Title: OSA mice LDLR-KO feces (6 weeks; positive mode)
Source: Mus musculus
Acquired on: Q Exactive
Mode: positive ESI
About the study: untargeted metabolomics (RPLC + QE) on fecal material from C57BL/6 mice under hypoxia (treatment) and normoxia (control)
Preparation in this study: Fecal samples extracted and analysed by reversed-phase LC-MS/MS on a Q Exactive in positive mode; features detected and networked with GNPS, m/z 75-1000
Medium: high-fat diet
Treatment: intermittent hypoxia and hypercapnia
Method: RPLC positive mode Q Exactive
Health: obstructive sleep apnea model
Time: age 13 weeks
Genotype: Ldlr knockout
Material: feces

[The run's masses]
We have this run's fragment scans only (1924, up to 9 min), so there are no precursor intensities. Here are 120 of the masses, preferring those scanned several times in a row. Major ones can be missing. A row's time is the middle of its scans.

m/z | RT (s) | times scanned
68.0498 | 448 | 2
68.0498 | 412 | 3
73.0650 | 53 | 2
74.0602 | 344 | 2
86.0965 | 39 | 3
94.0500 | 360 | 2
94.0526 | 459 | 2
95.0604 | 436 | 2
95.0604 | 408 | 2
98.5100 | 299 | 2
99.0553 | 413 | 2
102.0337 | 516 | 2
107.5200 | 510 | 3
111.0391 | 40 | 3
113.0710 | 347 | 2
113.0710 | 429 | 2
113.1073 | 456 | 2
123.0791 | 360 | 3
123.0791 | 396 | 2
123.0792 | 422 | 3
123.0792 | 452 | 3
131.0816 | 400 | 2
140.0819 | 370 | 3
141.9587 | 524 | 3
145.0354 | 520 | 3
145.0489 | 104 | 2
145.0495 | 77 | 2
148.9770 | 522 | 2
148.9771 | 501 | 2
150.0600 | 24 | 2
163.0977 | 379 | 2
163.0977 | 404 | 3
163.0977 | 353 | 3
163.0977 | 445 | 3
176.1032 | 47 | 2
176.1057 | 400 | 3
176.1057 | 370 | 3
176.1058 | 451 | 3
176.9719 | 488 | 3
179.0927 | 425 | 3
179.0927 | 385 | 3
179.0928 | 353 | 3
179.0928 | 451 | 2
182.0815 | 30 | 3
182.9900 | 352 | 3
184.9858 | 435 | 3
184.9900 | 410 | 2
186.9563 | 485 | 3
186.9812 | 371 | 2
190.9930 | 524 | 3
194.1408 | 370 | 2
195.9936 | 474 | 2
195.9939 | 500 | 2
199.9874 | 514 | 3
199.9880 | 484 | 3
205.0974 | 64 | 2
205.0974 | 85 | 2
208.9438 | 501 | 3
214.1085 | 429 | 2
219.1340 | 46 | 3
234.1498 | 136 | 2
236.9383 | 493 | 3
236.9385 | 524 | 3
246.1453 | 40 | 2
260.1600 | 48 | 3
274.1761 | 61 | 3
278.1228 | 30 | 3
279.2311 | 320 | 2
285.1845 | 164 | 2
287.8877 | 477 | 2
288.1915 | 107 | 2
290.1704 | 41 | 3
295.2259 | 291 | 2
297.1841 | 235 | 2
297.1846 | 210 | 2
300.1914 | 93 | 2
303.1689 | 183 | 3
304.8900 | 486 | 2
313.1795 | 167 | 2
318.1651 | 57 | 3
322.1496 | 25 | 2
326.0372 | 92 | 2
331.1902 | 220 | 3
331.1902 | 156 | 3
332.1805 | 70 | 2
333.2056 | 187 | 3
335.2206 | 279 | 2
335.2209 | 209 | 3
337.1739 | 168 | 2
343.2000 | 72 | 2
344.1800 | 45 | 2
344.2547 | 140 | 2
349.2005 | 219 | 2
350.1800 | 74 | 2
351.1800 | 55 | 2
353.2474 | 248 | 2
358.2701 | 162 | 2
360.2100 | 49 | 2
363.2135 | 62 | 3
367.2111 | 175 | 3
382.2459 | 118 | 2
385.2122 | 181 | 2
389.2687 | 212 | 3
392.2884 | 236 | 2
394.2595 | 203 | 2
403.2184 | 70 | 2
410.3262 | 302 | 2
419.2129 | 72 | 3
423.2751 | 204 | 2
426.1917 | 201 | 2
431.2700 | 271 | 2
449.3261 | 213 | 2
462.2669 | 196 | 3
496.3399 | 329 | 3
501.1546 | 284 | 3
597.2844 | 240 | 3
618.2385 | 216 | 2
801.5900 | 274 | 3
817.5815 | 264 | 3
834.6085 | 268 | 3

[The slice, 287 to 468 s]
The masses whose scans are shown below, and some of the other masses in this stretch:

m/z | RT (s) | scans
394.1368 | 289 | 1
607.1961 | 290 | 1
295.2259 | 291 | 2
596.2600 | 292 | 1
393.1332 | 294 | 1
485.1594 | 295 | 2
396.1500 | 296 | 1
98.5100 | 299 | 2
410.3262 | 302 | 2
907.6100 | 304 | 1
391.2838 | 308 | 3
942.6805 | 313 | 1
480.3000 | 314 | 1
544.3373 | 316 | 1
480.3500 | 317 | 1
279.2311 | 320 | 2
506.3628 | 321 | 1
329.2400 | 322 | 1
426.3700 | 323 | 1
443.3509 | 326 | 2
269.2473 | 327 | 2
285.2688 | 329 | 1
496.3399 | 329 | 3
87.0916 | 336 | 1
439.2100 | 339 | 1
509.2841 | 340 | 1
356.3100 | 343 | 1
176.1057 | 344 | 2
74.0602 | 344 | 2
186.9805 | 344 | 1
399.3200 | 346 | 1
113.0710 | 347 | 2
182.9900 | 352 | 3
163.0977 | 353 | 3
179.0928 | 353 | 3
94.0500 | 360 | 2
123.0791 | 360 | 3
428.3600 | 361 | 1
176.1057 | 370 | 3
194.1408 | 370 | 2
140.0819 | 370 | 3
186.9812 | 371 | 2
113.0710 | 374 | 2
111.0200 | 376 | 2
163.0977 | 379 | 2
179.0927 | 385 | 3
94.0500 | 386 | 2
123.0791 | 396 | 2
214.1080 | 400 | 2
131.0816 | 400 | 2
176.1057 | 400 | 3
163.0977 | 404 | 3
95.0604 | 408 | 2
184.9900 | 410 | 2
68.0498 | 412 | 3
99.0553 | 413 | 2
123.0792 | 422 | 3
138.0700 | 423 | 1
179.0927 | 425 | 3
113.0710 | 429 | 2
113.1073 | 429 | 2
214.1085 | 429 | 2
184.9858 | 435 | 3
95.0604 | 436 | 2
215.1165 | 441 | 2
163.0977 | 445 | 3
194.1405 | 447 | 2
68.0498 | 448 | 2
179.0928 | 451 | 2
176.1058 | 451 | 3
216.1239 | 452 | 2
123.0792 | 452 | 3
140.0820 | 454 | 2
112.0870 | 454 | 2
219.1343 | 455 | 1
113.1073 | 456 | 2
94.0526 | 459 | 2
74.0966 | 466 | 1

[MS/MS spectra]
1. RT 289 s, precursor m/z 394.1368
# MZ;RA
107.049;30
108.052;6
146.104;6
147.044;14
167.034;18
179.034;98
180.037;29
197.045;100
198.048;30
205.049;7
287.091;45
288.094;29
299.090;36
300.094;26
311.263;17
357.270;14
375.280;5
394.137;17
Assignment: Best ion formula, uncertain: C23H21O6+. The selected precursor is its M+1 isotope peak.

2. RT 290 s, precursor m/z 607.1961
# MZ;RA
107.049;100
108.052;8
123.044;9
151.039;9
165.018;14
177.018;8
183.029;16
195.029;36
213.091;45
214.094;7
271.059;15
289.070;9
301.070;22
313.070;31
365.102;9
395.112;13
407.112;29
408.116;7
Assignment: Likely formula C36H30O9 ([M+H]+, ion C36H31O9+).
Peaks: 107.049 C7H7O+ | 123.044 C7H7O2+ | 151.039 C8H7O3+ | 165.018 C8H5O4+ | 177.018 C9H5O4+ | 183.029 C8H7O5+ | 195.029 C9H7O5+ | 213.091 C14H13O2+ | 271.059 C15H11O5+ | 289.070 C15H13O6+ | 301.070 C16H13O6+ | 313.070 C17H13O6+ | 365.102 C21H17O6+ | 395.112 C22H19O7+ | 407.112 C23H19O7+

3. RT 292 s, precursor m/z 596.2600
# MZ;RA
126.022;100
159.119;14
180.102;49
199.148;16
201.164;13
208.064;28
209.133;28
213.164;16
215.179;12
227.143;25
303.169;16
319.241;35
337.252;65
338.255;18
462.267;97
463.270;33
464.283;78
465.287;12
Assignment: Tentatively 3-Sulfocholyltaurine, CC(CCC(=O)NCCS(=O)(=O)O)C1CCC2C3C(O)CC4CC(OS(=O)(=O)O)CCC4(C)C3CC(O)C12C or a related isomer (C26H45NO10S2, [M+H]+). Likely class: Steroids and steroid derivatives.
Structure candidates for C26H45NO10S2 [M+H]+, most likely first: 3-Sulfocholyltaurine, CC(CCC(=O)NCCS(=O)(=O)O)C1CCC2C3C(O)CC4CC(OS(=O)(=O)O)CCC4(C)C3CC(O)C12C: 18% | CC(CCC(=O)NCCS(=O)(=O)O)C1CCC2C3C(OS(=O)(=O)O)CC4CC(O)CCC4(C)C3CC(O)C12C: 9% | CC(CCC(=O)NCCS(=O)(=O)O)C1CCC2C3C(OS(=O)(=O)O)C(O)C4CC(O)CCC4(C)C3CCC12C: 5% | something else: 68%
Peaks: 126.022 C2H8NO3S+ | 180.102 C10H14NO2+ | 199.148 C15H19+ | 201.164 C15H21+ | 208.064 C7H14NO4S+ | 209.133 C16H17+ | 213.164 C16H21+ | 215.179 C16H23+ | 227.143 C16H19O+ | 319.241 C24H31+ | 337.252 C24H33O+

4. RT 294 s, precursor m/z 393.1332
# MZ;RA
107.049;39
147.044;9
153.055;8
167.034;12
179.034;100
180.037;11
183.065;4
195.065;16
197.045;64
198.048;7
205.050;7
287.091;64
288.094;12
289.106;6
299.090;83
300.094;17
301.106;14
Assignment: Likely formula C23H20O6 ([M+H]+, ion C23H21O6+). Likely class: Diarylheptanoids.
Structure candidates for C23H20O6 [M+H]+, most likely first: COc1cc(O)c(Cc2ccccc2O)c(O)c1C(=O)C=Cc1ccc(O)cc1: 17% | methylphelligrin A, COc1cc2c(c(O)c1Cc1ccccc1O)C(=O)CC(c1ccc(O)cc1)O2: 14% | Methylphelligrin B, COc1cc(O)c2c(c1Cc1ccccc1O)OC(c1ccc(O)cc1)CC2=O: 11% | COc1cc(O)c(Cc2ccccc2O)c2c1C(=O)CC(c1ccc(O)cc1)O2 (in silico): 10% | something else: 48%
Peaks: 107.049 C7H7O+ | 147.044 C9H7O2+ | 153.055 C8H9O3+ | 167.034 C8H7O4+ | 179.034 C9H7O4+ | 183.065 C9H11O4+ | 195.065 C10H11O4+ | 197.045 C9H9O5+ | 205.050 C11H9O4+ | 287.091 C16H15O5+ | 289.106 C16H17O5+ | 299.090 C17H15O5+ (C6H6O lost) | 301.106 C17H17O5+ (C6H4O lost)

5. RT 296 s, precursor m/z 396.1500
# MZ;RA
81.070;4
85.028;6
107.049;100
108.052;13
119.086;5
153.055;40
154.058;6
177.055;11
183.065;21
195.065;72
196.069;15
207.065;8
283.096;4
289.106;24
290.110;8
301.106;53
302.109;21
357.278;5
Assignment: Low-mass fragments fit 119.086 C9H11+, 85.028 C4H5O2+.

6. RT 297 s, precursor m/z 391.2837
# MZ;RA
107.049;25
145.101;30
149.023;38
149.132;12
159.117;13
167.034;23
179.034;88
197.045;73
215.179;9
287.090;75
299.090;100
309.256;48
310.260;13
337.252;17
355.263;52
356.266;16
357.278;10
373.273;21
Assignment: Composition C24H39O4+; not identified further. Likely class: Steroids and steroid derivatives.
Peaks: 107.049 C7H7O+ | 145.101 C11H13+ | 149.023 C8H5O3+ | 149.132 C11H17+ | 159.117 C12H15+ | 167.034 C8H7O4+ | 179.034 C9H7O4+ | 215.179 C16H23+ | 309.256 C23H33+ | 337.252 C24H33O+ (3 H2O lost) | 355.263 C24H35O2+ (2 H2O lost) | 373.273 C24H37O3+ (H2O lost)

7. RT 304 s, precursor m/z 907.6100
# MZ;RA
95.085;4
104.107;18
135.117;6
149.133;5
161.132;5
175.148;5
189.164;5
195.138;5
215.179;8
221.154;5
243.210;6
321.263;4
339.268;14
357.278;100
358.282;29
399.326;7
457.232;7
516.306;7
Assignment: Low-mass fragments fit 149.133 C11H17+, 135.117 C10H15+, 104.107 C5H14NO+. Commonly read as 104.107 (choline), though other structures fit.

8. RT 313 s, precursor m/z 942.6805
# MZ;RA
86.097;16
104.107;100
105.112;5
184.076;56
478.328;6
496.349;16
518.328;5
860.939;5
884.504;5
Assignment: Low-mass fragments fit 104.107 C5H14NO+, 86.097 C5H12N+. Commonly read as 104.107 (choline), though other structures fit.

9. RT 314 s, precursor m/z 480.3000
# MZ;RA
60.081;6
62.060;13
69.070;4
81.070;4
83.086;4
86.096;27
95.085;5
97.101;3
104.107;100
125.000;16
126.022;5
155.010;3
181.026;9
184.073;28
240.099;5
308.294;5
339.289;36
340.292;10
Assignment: Low-mass fragments fit 104.107 C5H14NO+, 86.096 C5H12N+, 62.060 C2H8NO+, 60.081 C3H10N+. Commonly read as 104.107 (choline), though other structures fit.

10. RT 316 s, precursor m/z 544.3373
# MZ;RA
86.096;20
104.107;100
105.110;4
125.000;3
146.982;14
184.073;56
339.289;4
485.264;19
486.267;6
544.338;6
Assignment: Likely formula C26H52NO7P ([M+Na]+, ion C26H52NNaO7P+). Likely class: Glycerophospholipids.
Peaks: 86.096 C5H12N+ | 104.107 C5H14NO+ | 146.982 C2H5NaO4P+ | 485.264 C23H43NaO7P+ (C3H9N lost) | 544.338 precursor

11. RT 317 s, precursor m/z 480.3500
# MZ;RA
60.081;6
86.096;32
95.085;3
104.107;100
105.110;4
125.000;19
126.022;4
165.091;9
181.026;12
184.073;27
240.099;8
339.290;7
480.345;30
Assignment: Low-mass fragments fit 104.107 C5H14NO+, 86.096 C5H12N+, 60.081 C3H10N+. Commonly read as 104.107 (choline), though other structures fit.

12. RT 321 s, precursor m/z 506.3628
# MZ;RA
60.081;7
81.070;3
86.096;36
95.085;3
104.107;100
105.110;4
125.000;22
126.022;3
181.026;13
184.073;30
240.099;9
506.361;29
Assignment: Probably LPC O-18:2, C26H52NO6P, as [M+H]+.
Peaks: 60.081 C3H10N+ | 86.096 C5H12N+ | 104.107 C5H14NO+ | 125.000 C2H6O4P+ | 181.026 C5H10O5P+ | 184.073 C5H15NO4P+ | 240.099 C8H19NO5P+ | 506.361 precursor

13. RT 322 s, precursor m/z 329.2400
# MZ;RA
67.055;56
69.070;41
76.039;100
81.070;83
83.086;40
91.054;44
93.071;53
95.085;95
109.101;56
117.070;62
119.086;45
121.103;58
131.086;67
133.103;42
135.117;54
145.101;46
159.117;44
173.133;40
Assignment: Low-mass fragments fit 119.086 C9H11+, 117.070 C9H9+, 109.101 C8H13+, 95.085 C7H11+, 93.071 C7H9+, 91.054 C7H7+, 83.086 C6H11+, 81.070 C6H9+, 76.039 C2H6NO2+, 69.070 C5H9+, 67.055 C5H7+. Commonly read as 91.054 (benzyl or tropylium), though other structures fit.

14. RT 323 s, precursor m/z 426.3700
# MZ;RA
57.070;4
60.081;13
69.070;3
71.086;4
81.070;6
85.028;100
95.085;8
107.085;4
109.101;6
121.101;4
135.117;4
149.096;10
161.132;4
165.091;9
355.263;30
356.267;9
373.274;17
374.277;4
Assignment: Low-mass fragments fit 109.101 C8H13+, 95.085 C7H11+, 85.028 C4H5O2+, 81.070 C6H9+, 60.081 C3H10N+. Commonly read as 85.028 (the acylcarnitine marker), though other structures fit.

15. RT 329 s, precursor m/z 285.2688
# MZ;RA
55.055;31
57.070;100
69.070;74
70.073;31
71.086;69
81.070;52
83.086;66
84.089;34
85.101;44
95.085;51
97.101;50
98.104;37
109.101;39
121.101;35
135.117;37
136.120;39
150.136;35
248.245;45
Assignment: Low-mass fragments fit 85.101 C6H13+, 83.086 C6H11+, 81.070 C6H9+, 71.086 C5H11+, 69.070 C5H9+, 57.070 C4H9+, 55.055 C4H7+.

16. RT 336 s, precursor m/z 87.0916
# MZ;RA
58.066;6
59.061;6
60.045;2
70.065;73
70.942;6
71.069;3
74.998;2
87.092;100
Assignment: Tentatively Piperazine, C1CNCCN1 (C4H10N2, [M+H]+).
Structure candidates for C4H10N2 [M+H]+, most likely first: Piperazine, C1CNCCN1: 70% | pyrrolidin-3-amine, NC1CCNC1: 4% | something else: 26%
Peaks: 58.066 C3H8N+ (CH3N lost) | 59.061 C2H7N2+ (C2H4 lost) | 70.065 C4H8N+ (NH3 lost) | 87.092 precursor

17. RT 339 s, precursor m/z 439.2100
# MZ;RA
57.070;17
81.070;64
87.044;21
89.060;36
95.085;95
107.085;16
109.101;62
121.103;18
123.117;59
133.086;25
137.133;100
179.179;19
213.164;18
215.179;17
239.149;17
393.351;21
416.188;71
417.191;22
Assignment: Low-mass fragments fit 137.133 C10H17+, 123.117 C9H15+, 109.101 C8H13+, 107.085 C8H11+, 95.085 C7H11+, 89.060 C4H9O2+, 87.044 C4H7O2+, 81.070 C6H9+, 57.070 C4H9+. Commonly read as 89.060 (polyethylene glycol unit), though other structures fit.

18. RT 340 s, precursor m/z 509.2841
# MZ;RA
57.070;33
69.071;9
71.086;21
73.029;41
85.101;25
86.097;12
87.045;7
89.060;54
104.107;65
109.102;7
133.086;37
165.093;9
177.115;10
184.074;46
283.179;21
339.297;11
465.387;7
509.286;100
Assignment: Low-mass fragments fit 109.102 C8H13+, 104.107 C5H14NO+, 89.060 C4H9O2+, 87.045 C4H7O2+, 86.097 C5H12N+, 85.101 C6H13+, 73.029 C3H5O2+, 71.086 C5H11+, 69.071 C5H9+, 57.070 C4H9+. Commonly read as 104.107 (choline), 89.060 (polyethylene glycol unit), though other structures fit.

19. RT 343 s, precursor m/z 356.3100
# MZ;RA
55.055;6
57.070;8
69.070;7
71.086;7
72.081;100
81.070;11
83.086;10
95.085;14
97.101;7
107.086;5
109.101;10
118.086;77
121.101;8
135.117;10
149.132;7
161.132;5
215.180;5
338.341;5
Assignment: Low-mass fragments fit 149.132 C11H17+, 135.117 C10H15+, 121.101 C9H13+, 118.086 C5H12NO2+, 109.101 C8H13+, 97.101 C7H13+, 95.085 C7H11+, 83.086 C6H11+, 81.070 C6H9+, 72.081 C4H10N+, 71.086 C5H11+, 69.070 C5H9+, 57.070 C4H9+, 55.055 C4H7+.

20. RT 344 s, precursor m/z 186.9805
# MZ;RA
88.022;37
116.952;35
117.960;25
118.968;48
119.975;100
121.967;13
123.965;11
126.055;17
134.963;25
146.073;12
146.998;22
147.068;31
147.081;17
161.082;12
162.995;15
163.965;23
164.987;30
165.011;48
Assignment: Unknown.

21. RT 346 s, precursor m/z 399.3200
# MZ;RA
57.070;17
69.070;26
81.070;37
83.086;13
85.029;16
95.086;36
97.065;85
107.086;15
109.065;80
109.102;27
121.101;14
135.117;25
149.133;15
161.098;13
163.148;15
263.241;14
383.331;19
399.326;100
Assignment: Ranked ion formulas (unconfirmed): C22H43N2O4+ 0.19. Low-mass fragments fit 163.148 C12H19+, 149.133 C11H17+, 135.117 C10H15+, 121.101 C9H13+, 109.102 C8H13+, 107.086 C8H11+, 95.086 C7H11+, 85.029 C4H5O2+, 83.086 C6H11+, 81.070 C6H9+, 69.070 C5H9+, 57.070 C4H9+.

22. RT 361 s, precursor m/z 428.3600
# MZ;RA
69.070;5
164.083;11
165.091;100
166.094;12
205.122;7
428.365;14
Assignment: Best ion formula, uncertain: C29H47O2+. The selected precursor is its M+1 isotope peak.

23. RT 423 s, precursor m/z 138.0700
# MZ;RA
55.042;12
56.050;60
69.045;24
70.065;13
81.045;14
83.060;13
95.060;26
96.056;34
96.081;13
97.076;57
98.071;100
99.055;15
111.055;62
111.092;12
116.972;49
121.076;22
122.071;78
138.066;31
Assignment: No confident match or formula.

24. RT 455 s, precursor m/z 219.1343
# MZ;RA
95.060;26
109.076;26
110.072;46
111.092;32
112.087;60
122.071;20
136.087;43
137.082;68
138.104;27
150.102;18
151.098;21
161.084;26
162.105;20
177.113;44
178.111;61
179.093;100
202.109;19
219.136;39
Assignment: Composition C10H15N6+; not identified further.
Peaks: 95.060 C5H7N2+ | 109.076 C6H9N2+ | 110.072 C5H8N3+ | 111.092 C6H11N2+ | 112.087 C5H10N3+ | 122.071 C6H8N3+ (C4H7N3 lost) | 136.087 C7H10N3+ (C3H5N3 lost) | 137.082 C6H9N4+ (C4H6N2 lost) | 150.102 C8H12N3+ (C2H3N3 lost) | 151.098 C7H11N4+ (C3H4N2 lost) | 202.109 C10H12N5+ (NH3 lost) | 219.136 precursor

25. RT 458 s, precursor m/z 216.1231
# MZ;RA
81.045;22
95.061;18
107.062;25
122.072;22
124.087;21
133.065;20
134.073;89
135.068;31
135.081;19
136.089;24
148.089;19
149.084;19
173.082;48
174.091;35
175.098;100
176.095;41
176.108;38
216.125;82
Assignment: Low-mass fragments fit 95.061 C5H7N2+, 81.045 C4H5N2+.

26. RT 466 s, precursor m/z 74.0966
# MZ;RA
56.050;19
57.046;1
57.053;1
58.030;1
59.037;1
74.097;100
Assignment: Composition C4H12N+; not identified further. This scan alone may not settle the call.

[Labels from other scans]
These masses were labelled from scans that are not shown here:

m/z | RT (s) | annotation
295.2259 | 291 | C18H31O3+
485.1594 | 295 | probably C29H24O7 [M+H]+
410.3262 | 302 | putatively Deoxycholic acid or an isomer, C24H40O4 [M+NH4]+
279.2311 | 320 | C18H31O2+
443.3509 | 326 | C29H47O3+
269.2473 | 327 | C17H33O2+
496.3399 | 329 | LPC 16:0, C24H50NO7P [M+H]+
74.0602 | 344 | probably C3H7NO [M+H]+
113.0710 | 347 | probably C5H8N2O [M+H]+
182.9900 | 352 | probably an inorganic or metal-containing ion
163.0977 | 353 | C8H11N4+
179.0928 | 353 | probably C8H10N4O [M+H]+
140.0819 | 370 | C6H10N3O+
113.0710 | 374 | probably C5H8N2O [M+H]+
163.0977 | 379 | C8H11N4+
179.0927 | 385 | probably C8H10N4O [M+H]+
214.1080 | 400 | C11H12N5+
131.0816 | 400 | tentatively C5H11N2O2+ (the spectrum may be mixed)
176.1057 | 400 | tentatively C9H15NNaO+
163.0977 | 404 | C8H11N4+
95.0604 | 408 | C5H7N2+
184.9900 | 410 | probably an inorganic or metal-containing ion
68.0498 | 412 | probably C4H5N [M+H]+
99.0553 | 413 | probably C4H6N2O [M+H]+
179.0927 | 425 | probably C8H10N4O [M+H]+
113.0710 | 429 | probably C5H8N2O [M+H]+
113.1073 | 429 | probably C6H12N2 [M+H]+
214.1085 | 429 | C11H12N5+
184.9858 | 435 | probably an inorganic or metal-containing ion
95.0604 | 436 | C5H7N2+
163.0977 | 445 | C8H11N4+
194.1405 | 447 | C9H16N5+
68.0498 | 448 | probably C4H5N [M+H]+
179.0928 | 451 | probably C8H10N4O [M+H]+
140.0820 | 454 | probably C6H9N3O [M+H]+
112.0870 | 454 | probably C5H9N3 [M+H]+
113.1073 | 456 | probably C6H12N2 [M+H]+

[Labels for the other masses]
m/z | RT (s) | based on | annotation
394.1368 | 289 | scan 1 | perhaps an isotope peak of C23H21O6+
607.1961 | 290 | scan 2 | probably C36H30O9 [M+H]+
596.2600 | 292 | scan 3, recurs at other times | tentatively 3-Sulfocholyltaurine or an isomer, C26H45NO10S2 [M+H]+ (perhaps background, or a peak's tail)
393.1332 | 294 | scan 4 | probably C23H20O6 [M+H]+
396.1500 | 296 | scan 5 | no label
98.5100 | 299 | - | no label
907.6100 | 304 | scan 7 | no label
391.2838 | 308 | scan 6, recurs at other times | C24H39O4+ (perhaps background, or a peak's tail)
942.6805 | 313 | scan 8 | no label
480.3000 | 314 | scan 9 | no label
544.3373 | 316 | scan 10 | probably C26H52NO7P [M+Na]+
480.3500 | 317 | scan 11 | no label
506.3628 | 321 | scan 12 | likely LPC O-18:2, C26H52NO6P [M+H]+
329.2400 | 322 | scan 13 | no label
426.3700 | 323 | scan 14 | no label
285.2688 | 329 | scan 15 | no label
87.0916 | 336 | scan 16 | tentatively Piperazine, C4H10N2 [M+H]+
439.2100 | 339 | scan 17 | no label
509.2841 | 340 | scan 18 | no label
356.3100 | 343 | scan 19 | no label
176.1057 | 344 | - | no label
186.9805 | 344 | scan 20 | no label
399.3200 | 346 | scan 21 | no label
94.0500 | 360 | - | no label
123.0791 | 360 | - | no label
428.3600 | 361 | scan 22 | perhaps an isotope peak of C29H47O2+
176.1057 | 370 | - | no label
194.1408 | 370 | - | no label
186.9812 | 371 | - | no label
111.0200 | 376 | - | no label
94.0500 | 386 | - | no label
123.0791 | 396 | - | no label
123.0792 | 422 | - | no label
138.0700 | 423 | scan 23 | no label
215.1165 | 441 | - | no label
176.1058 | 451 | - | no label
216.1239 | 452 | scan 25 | no label
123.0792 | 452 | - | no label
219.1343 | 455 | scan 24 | C10H15N6+
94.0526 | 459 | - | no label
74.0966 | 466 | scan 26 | probably C4H12N+